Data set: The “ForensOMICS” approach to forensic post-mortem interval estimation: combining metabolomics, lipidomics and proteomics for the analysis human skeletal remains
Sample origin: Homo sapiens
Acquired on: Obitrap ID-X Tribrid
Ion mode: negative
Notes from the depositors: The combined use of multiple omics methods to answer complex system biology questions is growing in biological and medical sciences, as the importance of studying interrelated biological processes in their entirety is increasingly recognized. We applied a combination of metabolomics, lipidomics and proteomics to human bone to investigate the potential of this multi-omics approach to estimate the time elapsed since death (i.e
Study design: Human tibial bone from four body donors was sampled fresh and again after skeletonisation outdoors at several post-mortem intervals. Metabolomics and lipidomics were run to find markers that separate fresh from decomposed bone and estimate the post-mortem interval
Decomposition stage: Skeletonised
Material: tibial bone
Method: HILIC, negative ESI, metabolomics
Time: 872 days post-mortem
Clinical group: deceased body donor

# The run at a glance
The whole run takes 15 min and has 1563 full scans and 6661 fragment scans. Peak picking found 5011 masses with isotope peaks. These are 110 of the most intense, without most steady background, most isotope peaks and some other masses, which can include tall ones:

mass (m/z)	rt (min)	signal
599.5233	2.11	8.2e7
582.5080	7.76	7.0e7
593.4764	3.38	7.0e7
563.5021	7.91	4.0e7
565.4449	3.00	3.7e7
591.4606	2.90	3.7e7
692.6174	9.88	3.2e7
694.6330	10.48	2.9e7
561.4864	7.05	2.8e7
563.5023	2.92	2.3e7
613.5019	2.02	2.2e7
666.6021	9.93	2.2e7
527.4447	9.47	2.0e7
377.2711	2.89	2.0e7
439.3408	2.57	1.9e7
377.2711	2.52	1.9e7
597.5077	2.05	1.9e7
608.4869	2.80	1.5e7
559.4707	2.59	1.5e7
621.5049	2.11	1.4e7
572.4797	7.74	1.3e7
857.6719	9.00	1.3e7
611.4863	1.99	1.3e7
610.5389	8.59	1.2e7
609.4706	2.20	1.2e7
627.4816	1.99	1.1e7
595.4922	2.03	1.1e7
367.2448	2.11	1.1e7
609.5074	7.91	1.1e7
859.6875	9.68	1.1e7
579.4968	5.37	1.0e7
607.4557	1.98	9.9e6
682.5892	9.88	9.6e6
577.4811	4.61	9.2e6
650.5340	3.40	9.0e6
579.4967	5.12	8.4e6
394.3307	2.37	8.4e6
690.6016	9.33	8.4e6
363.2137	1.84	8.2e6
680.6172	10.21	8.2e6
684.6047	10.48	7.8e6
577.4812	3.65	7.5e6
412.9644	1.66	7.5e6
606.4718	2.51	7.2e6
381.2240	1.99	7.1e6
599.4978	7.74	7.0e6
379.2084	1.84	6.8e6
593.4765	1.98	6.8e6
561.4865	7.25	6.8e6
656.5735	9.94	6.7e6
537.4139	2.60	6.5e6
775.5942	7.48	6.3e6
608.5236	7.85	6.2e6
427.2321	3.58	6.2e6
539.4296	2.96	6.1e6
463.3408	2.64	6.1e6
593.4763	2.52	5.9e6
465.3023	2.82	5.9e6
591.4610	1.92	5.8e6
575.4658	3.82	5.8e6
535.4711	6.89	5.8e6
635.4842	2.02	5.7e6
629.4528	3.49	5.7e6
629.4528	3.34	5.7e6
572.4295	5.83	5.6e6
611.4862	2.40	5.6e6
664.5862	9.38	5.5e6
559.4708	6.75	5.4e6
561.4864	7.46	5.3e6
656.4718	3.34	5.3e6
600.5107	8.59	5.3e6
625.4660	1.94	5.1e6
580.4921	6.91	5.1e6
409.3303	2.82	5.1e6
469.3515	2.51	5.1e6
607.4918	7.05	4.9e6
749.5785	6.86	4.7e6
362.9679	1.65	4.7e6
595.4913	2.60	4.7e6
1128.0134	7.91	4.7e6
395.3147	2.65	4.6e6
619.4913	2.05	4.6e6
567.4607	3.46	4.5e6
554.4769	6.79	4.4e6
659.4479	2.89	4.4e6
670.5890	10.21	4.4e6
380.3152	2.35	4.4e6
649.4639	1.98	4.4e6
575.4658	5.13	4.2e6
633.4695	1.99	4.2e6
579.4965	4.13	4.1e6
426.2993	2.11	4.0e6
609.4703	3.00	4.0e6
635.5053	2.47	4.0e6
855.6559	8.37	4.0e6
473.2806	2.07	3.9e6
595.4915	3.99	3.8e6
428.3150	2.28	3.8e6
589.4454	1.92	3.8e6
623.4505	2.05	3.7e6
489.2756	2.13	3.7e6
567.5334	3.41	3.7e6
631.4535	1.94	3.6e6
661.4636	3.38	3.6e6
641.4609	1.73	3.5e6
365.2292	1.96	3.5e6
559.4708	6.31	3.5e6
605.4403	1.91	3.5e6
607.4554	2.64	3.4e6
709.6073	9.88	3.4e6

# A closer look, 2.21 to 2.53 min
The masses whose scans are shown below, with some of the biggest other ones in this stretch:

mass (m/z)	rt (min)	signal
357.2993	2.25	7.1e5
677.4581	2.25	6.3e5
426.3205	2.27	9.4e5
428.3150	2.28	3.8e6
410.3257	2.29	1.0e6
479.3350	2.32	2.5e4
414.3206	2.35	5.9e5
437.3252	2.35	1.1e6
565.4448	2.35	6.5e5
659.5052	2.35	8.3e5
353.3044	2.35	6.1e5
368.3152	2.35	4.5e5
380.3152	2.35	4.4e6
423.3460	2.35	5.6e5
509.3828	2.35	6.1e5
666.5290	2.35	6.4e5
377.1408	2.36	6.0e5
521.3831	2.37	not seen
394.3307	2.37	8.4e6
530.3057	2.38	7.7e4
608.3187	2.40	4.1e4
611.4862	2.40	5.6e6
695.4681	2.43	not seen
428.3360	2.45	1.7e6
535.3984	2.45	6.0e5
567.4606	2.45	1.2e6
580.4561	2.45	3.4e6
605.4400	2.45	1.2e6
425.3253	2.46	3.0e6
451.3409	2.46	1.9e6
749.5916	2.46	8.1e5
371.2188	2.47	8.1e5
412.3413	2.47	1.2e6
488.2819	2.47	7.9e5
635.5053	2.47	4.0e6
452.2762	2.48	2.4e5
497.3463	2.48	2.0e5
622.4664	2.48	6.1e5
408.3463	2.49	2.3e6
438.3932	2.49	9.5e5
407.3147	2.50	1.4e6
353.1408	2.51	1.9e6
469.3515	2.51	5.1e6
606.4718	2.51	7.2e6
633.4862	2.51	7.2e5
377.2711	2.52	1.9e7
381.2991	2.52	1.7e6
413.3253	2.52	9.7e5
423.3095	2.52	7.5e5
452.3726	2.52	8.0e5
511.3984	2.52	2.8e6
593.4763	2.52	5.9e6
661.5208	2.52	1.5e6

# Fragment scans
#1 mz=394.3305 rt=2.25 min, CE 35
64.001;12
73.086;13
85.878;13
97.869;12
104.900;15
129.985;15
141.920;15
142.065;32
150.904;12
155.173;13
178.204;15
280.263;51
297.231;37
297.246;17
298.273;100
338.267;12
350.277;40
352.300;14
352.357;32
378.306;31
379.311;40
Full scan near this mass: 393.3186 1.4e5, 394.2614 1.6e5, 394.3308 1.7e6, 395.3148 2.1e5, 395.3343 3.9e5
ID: Likely formula C24H45NO3 ([M-H]-, ion C24H44NO3-). Likely class: Carboxylic acids and derivatives. This scan alone may not settle the call.
Peak assignments: 142.065 = C10H8N-; 280.263 = C18H34NO- (C6H10O2 lost); 298.273 = C18H36NO2- (C6H8O lost); 338.267 = C20H36NO3- (C4H8 lost)

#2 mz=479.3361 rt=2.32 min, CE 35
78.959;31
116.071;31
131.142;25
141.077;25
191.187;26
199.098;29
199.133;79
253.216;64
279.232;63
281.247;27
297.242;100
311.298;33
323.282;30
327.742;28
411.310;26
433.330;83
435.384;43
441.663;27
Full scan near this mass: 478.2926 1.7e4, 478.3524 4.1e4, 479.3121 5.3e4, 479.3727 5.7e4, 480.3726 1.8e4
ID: Ion formula probably C28H47O6-.
Peak assignments: 199.098 = C10H15O4-; 199.133 = C11H19O3-; 253.216 = C16H29O2-; 279.232 = C18H31O2-; 281.247 = C18H33O2- (C10H14O4 lost); 297.242 = C18H33O3- (C10H14O3 lost); 411.310 = C24H43O5- (C4H4O lost); 433.330 = C27H45O4- (CH2O2 lost)

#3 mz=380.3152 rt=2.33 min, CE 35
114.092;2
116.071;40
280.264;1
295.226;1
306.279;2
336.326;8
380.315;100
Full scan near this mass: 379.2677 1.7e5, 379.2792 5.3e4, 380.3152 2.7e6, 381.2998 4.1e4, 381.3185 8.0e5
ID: Ion formula C23H42NO3-; adduct and structure open. Likely class: Carboxylic acids and derivatives.
Peak assignments: 114.092 = C6H12NO-; 116.071 = C5H10NO2-; 306.279 = C20H36NO- (C3H6O2 lost); 336.326 = C22H42NO- (CO2 lost); 380.315 = C23H42NO3- (precursor)

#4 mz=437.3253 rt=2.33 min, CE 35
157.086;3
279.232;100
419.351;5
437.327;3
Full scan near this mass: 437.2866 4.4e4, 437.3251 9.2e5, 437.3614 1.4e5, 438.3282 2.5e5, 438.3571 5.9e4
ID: Ion formula probably C26H45O5-.
Peak assignments: 279.232 = C18H31O2- (C8H14O3 lost); 437.327 = C26H45O5- (precursor)

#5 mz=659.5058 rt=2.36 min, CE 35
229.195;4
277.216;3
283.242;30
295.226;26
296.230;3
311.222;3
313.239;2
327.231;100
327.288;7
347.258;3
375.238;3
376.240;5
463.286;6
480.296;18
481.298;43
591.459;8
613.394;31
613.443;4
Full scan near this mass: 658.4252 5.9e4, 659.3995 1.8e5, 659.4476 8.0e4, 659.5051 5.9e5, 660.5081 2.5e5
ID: Probably PE-Cer 34:1;O2, C36H73N2O6P, as [M-H]-. This scan alone may not settle the call.
Peak assignments: 229.195 = C17H25-; 283.242 = C21H31-; 295.226 = C18H31O3-; 327.288 = C20H39O3-; 591.459 = C35H64N2O3P-

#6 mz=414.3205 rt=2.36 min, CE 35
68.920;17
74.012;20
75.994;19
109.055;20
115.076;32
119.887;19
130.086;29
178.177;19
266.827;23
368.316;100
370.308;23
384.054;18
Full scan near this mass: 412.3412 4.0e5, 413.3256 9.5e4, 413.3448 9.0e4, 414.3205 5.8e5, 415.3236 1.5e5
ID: Ion formula C23H44NO5-; adduct and structure open. Another ion of the same compound would help confirm this.
Peak assignments: 115.076 = C6H11O2-; 130.086 = C6H12NO2-; 368.316 = C22H42NO3- (CH2O2 lost)

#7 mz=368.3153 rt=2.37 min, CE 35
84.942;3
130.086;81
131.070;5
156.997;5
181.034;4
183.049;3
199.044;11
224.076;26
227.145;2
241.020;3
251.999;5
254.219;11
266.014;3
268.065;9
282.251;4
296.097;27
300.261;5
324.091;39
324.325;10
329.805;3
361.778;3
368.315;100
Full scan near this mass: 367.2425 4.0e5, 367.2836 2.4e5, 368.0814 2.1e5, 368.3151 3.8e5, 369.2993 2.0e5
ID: Comes out with scan 6, which has this ion among its fragments, so it may be a piece formed before the scan. Without that clue: [M-H]- of C22H43NO3; a weak lead is Leu-C16:0, CCCCCCCCCCCCCCCC(=O)NC(CC(C)C)C(=O)O or something close to it.

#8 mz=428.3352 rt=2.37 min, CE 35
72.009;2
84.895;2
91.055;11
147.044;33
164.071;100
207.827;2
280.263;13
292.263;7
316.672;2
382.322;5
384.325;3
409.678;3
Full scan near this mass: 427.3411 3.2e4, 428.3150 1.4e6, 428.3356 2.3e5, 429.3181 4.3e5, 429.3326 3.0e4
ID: Ion formula probably C24H46NO5-. Another ion of the same compound would help confirm this. The spectrum may be mixed.
Peak assignments: 91.055 = C7H7-; 147.044 = C9H7O2-; 164.071 = C9H10NO2-; 280.263 = C18H34NO- (C6H12O4 lost); 292.263 = C19H34NO- (C5H12O4 lost)

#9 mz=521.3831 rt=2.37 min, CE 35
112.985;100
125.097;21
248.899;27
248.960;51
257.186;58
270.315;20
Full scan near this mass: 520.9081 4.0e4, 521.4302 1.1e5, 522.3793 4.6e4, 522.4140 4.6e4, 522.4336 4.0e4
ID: Ion formula probably C31H53O6-. Another ion of the same compound would help confirm this.

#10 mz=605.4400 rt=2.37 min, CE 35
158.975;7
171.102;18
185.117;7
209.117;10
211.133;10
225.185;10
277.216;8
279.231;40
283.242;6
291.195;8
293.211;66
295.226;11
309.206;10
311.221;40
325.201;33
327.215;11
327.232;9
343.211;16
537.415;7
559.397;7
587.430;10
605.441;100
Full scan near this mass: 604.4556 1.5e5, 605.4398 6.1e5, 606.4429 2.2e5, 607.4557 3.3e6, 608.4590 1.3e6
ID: Mass differences fit H2O to 587.430, C2H6O to 559.397. Candidate ion formulas, none certain: C36H61O7- 0.67; C31H61N2O9- 0.17. The first would be C36H62O7 as [M-H]-. If C36H61O7-: peaks explained: 587.430 C36H59O6-, 559.397 C34H55O6-, 537.415 C32H57O6-, 343.211 C18H31O6-, 327.232 C22H31O2-, 327.215 C18H31O5-, 325.201 C18H29O5-, 311.221 C18H31O4-, 309.206 C18H29O4-, 295.226 C18H31O3-, 293.211 C18H29O3-, 291.195 C18H27O3-, 283.242 C21H31-, 279.231 C18H31O2-, 277.216 C18H29O2-, 225.185 C14H25O2-, 211.133 C12H19O3-, 209.117 C12H17O3-, 185.117 C10H17O3-, 171.102 C9H15O3-. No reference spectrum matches.

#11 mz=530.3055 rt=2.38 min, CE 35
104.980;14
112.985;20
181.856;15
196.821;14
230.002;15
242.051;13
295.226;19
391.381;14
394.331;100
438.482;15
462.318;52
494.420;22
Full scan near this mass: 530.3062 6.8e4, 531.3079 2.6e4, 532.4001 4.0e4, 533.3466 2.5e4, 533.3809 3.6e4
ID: Ion formula C24H50ClNO7P-; adduct and structure open. This scan alone may not settle the call.

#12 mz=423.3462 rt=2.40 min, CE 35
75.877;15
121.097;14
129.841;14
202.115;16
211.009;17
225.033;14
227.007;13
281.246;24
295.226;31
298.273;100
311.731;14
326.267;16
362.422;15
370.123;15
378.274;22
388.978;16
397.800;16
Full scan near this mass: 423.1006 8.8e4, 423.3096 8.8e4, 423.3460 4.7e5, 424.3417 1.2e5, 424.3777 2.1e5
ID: Ion formula probably C26H47O4-. Another ion of the same compound would help confirm this. Some main peaks are unassigned, so the spectrum may be mixed.

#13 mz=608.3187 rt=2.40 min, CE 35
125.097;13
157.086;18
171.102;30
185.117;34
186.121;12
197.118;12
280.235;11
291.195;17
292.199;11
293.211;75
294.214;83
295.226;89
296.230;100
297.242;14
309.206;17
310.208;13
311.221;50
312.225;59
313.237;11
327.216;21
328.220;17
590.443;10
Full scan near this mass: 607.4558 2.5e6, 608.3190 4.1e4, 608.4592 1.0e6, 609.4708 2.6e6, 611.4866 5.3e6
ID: Ion formula probably C26H52NNaO11P-. Another ion of the same compound would help confirm this. The spectrum may be mixed.
Peak assignments: 125.097 = C8H13O-; 157.086 = C8H13O3-; 171.102 = C9H15O3-; 185.117 = C10H17O3-; 197.118 = C11H17O3-

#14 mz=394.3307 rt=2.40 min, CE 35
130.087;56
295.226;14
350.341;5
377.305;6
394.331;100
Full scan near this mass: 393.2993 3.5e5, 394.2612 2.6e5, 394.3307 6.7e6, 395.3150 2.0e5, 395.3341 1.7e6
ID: Ion formula C24H44NO3-; adduct and structure open. Likely class: Carboxylic acids and derivatives.
Peak assignments: 130.087 = C6H12NO2-; 295.226 = C18H31O3- (C6H13N lost); 350.341 = C23H44NO- (CO2 lost); 377.305 = C24H41O3- (NH3 lost); 394.331 = C24H44NO3- (precursor)

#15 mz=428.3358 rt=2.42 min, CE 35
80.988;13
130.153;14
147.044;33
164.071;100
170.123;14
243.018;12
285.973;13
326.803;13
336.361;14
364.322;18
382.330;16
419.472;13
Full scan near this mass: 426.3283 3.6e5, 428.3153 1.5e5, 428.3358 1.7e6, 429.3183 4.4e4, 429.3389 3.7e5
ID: Ion formula probably C24H46NO5-. Another ion of the same compound would help confirm this.
Peak assignments: 147.044 = C9H7O2-; 164.071 = C9H10NO2-; 364.322 = C23H42NO2- (CH2O2 + H2O lost); 382.330 = C23H44NO3- (CH2O2 lost)

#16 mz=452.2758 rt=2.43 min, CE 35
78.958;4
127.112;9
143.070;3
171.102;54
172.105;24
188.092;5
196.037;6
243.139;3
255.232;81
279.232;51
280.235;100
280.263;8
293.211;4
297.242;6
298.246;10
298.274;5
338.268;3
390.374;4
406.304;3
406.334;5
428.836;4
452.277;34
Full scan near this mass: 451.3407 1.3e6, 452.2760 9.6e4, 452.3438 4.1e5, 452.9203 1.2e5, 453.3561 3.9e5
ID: Ion formula probably C21H43NO7P-. This scan alone may not settle the call. The spectrum may be mixed.
Peak assignments: 127.112 = C8H15O-; 171.102 = C9H15O3-; 188.092 = C8H14NO4-; 196.037 = C5H11NO5P-; 255.232 = C16H31O2- (C5H12NO5P lost); 279.232 = C18H31O2-; 280.263 = C18H34NO- (C3H9O6P lost); 293.211 = C18H29O3-; 297.242 = C18H33O3- (C3H10NO4P lost); 298.274 = C18H36NO2- (C3H7O5P lost); 452.277 = C21H43NO7P- (precursor)

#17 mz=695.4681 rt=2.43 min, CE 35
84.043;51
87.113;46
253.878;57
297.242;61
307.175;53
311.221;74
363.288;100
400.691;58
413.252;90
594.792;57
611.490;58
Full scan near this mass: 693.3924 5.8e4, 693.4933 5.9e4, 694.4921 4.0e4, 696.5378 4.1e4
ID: Ion formula probably C39H67O10-.
Peak assignments: 297.242 = C18H33O3-; 307.175 = C14H27O7-; 311.221 = C18H31O4-; 363.288 = C23H39O3-; 413.252 = C22H37O7-; 611.490 = C36H67O7- (C3O3 lost)

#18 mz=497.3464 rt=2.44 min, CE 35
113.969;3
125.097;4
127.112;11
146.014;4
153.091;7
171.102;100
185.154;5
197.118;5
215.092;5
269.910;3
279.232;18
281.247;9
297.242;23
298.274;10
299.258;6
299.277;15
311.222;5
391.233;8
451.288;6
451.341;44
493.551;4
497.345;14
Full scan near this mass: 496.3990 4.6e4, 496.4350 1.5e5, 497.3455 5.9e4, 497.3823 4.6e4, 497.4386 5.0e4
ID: Ion formula probably C28H49O7-. The spectrum may be mixed.
Peak assignments: 125.097 = C8H13O-; 127.112 = C8H15O-; 153.091 = C9H13O2-; 171.102 = C9H15O3-; 185.154 = C11H21O2-; 197.118 = C11H17O3-; 215.092 = C10H15O5-; 279.232 = C18H31O2-; 281.247 = C18H33O2-; 297.242 = C18H33O3-; 299.258 = C18H35O3- (C10H14O4 lost); 311.222 = C18H31O4- (C10H18O3 lost); 451.341 = C27H47O5- (CH2O2 lost); 497.345 = C28H49O7- (precursor)

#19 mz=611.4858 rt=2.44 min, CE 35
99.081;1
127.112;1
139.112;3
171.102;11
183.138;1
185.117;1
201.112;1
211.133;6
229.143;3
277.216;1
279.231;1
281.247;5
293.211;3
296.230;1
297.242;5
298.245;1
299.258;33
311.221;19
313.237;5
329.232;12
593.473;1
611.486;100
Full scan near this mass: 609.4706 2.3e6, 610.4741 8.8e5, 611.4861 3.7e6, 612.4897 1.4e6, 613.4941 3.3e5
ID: Ion formula probably C36H67O7-.
Peak assignments: 139.112 = C9H15O-; 171.102 = C9H15O3-; 201.112 = C10H17O4-; 211.133 = C12H19O3-; 229.143 = C12H21O4-; 281.247 = C18H33O2-; 293.211 = C18H29O3-; 297.242 = C18H33O3-; 299.258 = C18H35O3-; 311.221 = C18H31O4-; 313.237 = C18H33O4-; 329.232 = C18H33O5-; 611.486 = C36H67O7- (precursor)

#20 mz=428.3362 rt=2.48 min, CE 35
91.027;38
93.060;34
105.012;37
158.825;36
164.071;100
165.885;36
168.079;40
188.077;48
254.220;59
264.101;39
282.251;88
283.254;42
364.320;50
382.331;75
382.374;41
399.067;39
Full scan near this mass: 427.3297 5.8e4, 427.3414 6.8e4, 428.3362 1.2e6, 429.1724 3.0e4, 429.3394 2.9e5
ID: Ion formula probably C24H46NO5-. Another ion of the same compound would help confirm this.

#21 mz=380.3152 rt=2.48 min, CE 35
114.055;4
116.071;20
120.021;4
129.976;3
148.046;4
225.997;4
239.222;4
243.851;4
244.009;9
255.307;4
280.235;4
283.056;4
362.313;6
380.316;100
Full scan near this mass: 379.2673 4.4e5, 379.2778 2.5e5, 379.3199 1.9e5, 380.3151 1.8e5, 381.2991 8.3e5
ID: Ion formula probably C23H42NO3-. This scan alone may not settle the call.

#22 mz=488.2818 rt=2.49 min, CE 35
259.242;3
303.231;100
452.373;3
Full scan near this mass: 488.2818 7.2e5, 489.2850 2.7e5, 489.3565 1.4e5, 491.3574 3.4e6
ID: Candidate ion formulas, none certain: C31H38NO4- 0.21; C24H42NO9- 0.09. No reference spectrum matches.

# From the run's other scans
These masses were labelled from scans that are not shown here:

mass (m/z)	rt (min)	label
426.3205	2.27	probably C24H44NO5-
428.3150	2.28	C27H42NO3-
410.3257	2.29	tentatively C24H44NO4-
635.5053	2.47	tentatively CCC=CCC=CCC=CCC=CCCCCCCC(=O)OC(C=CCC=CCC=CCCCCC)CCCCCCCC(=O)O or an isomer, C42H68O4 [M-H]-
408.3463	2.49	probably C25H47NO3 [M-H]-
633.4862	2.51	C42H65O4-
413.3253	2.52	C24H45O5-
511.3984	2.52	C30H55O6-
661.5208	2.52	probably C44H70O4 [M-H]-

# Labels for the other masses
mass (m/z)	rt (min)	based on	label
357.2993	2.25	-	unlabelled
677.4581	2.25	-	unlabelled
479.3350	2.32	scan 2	tentatively C28H47O6-
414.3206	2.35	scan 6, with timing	probably [M+HCOO]- of the molecule that gives 368.3152 (tentatively Leu-C16:0 or an isomer)
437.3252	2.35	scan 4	tentatively C26H45O5-
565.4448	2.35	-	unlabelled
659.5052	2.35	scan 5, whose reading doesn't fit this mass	unlabelled
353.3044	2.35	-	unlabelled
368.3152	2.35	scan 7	tentatively Leu-C16:0 or an isomer, C22H43NO3 [M-H]-
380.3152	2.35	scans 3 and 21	C23H42NO3-
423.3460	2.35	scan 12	tentatively C26H47O4- (the spectrum may be mixed)
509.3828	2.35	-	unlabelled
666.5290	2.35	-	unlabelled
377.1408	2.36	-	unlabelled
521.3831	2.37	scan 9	tentatively C31H53O6- (not in the survey scan, so doubtful)
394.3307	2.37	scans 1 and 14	probably C24H45NO3 [M-H]-
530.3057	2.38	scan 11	probably C24H50ClNO7P-
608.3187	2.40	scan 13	tentatively C26H52NNaO11P- (the spectrum may be mixed)
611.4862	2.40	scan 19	tentatively C36H67O7-
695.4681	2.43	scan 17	tentatively C39H67O10- (not in the survey scan, so doubtful)
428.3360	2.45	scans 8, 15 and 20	tentatively C24H46NO5- (the spectrum may be mixed)
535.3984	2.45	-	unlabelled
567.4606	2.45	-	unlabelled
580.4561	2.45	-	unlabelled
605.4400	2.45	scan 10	unlabelled
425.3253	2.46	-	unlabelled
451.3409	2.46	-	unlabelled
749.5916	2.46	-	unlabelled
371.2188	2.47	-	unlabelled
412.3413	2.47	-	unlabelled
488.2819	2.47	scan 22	unlabelled
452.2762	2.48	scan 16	tentatively C21H43NO7P- (the spectrum may be mixed)
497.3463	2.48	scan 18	tentatively C28H49O7- (the spectrum may be mixed)
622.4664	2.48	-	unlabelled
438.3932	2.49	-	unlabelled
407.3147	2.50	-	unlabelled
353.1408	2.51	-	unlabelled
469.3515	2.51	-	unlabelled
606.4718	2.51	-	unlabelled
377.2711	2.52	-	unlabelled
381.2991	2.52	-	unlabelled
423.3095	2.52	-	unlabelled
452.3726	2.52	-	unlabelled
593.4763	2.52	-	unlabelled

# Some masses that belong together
- At 2.35 min, 2 masses probably come from one molecule, tentatively Leu-C16:0 or an isomer (C22H43NO3): 368.3152 [M-H]- and 414.3206 [M+HCOO]-.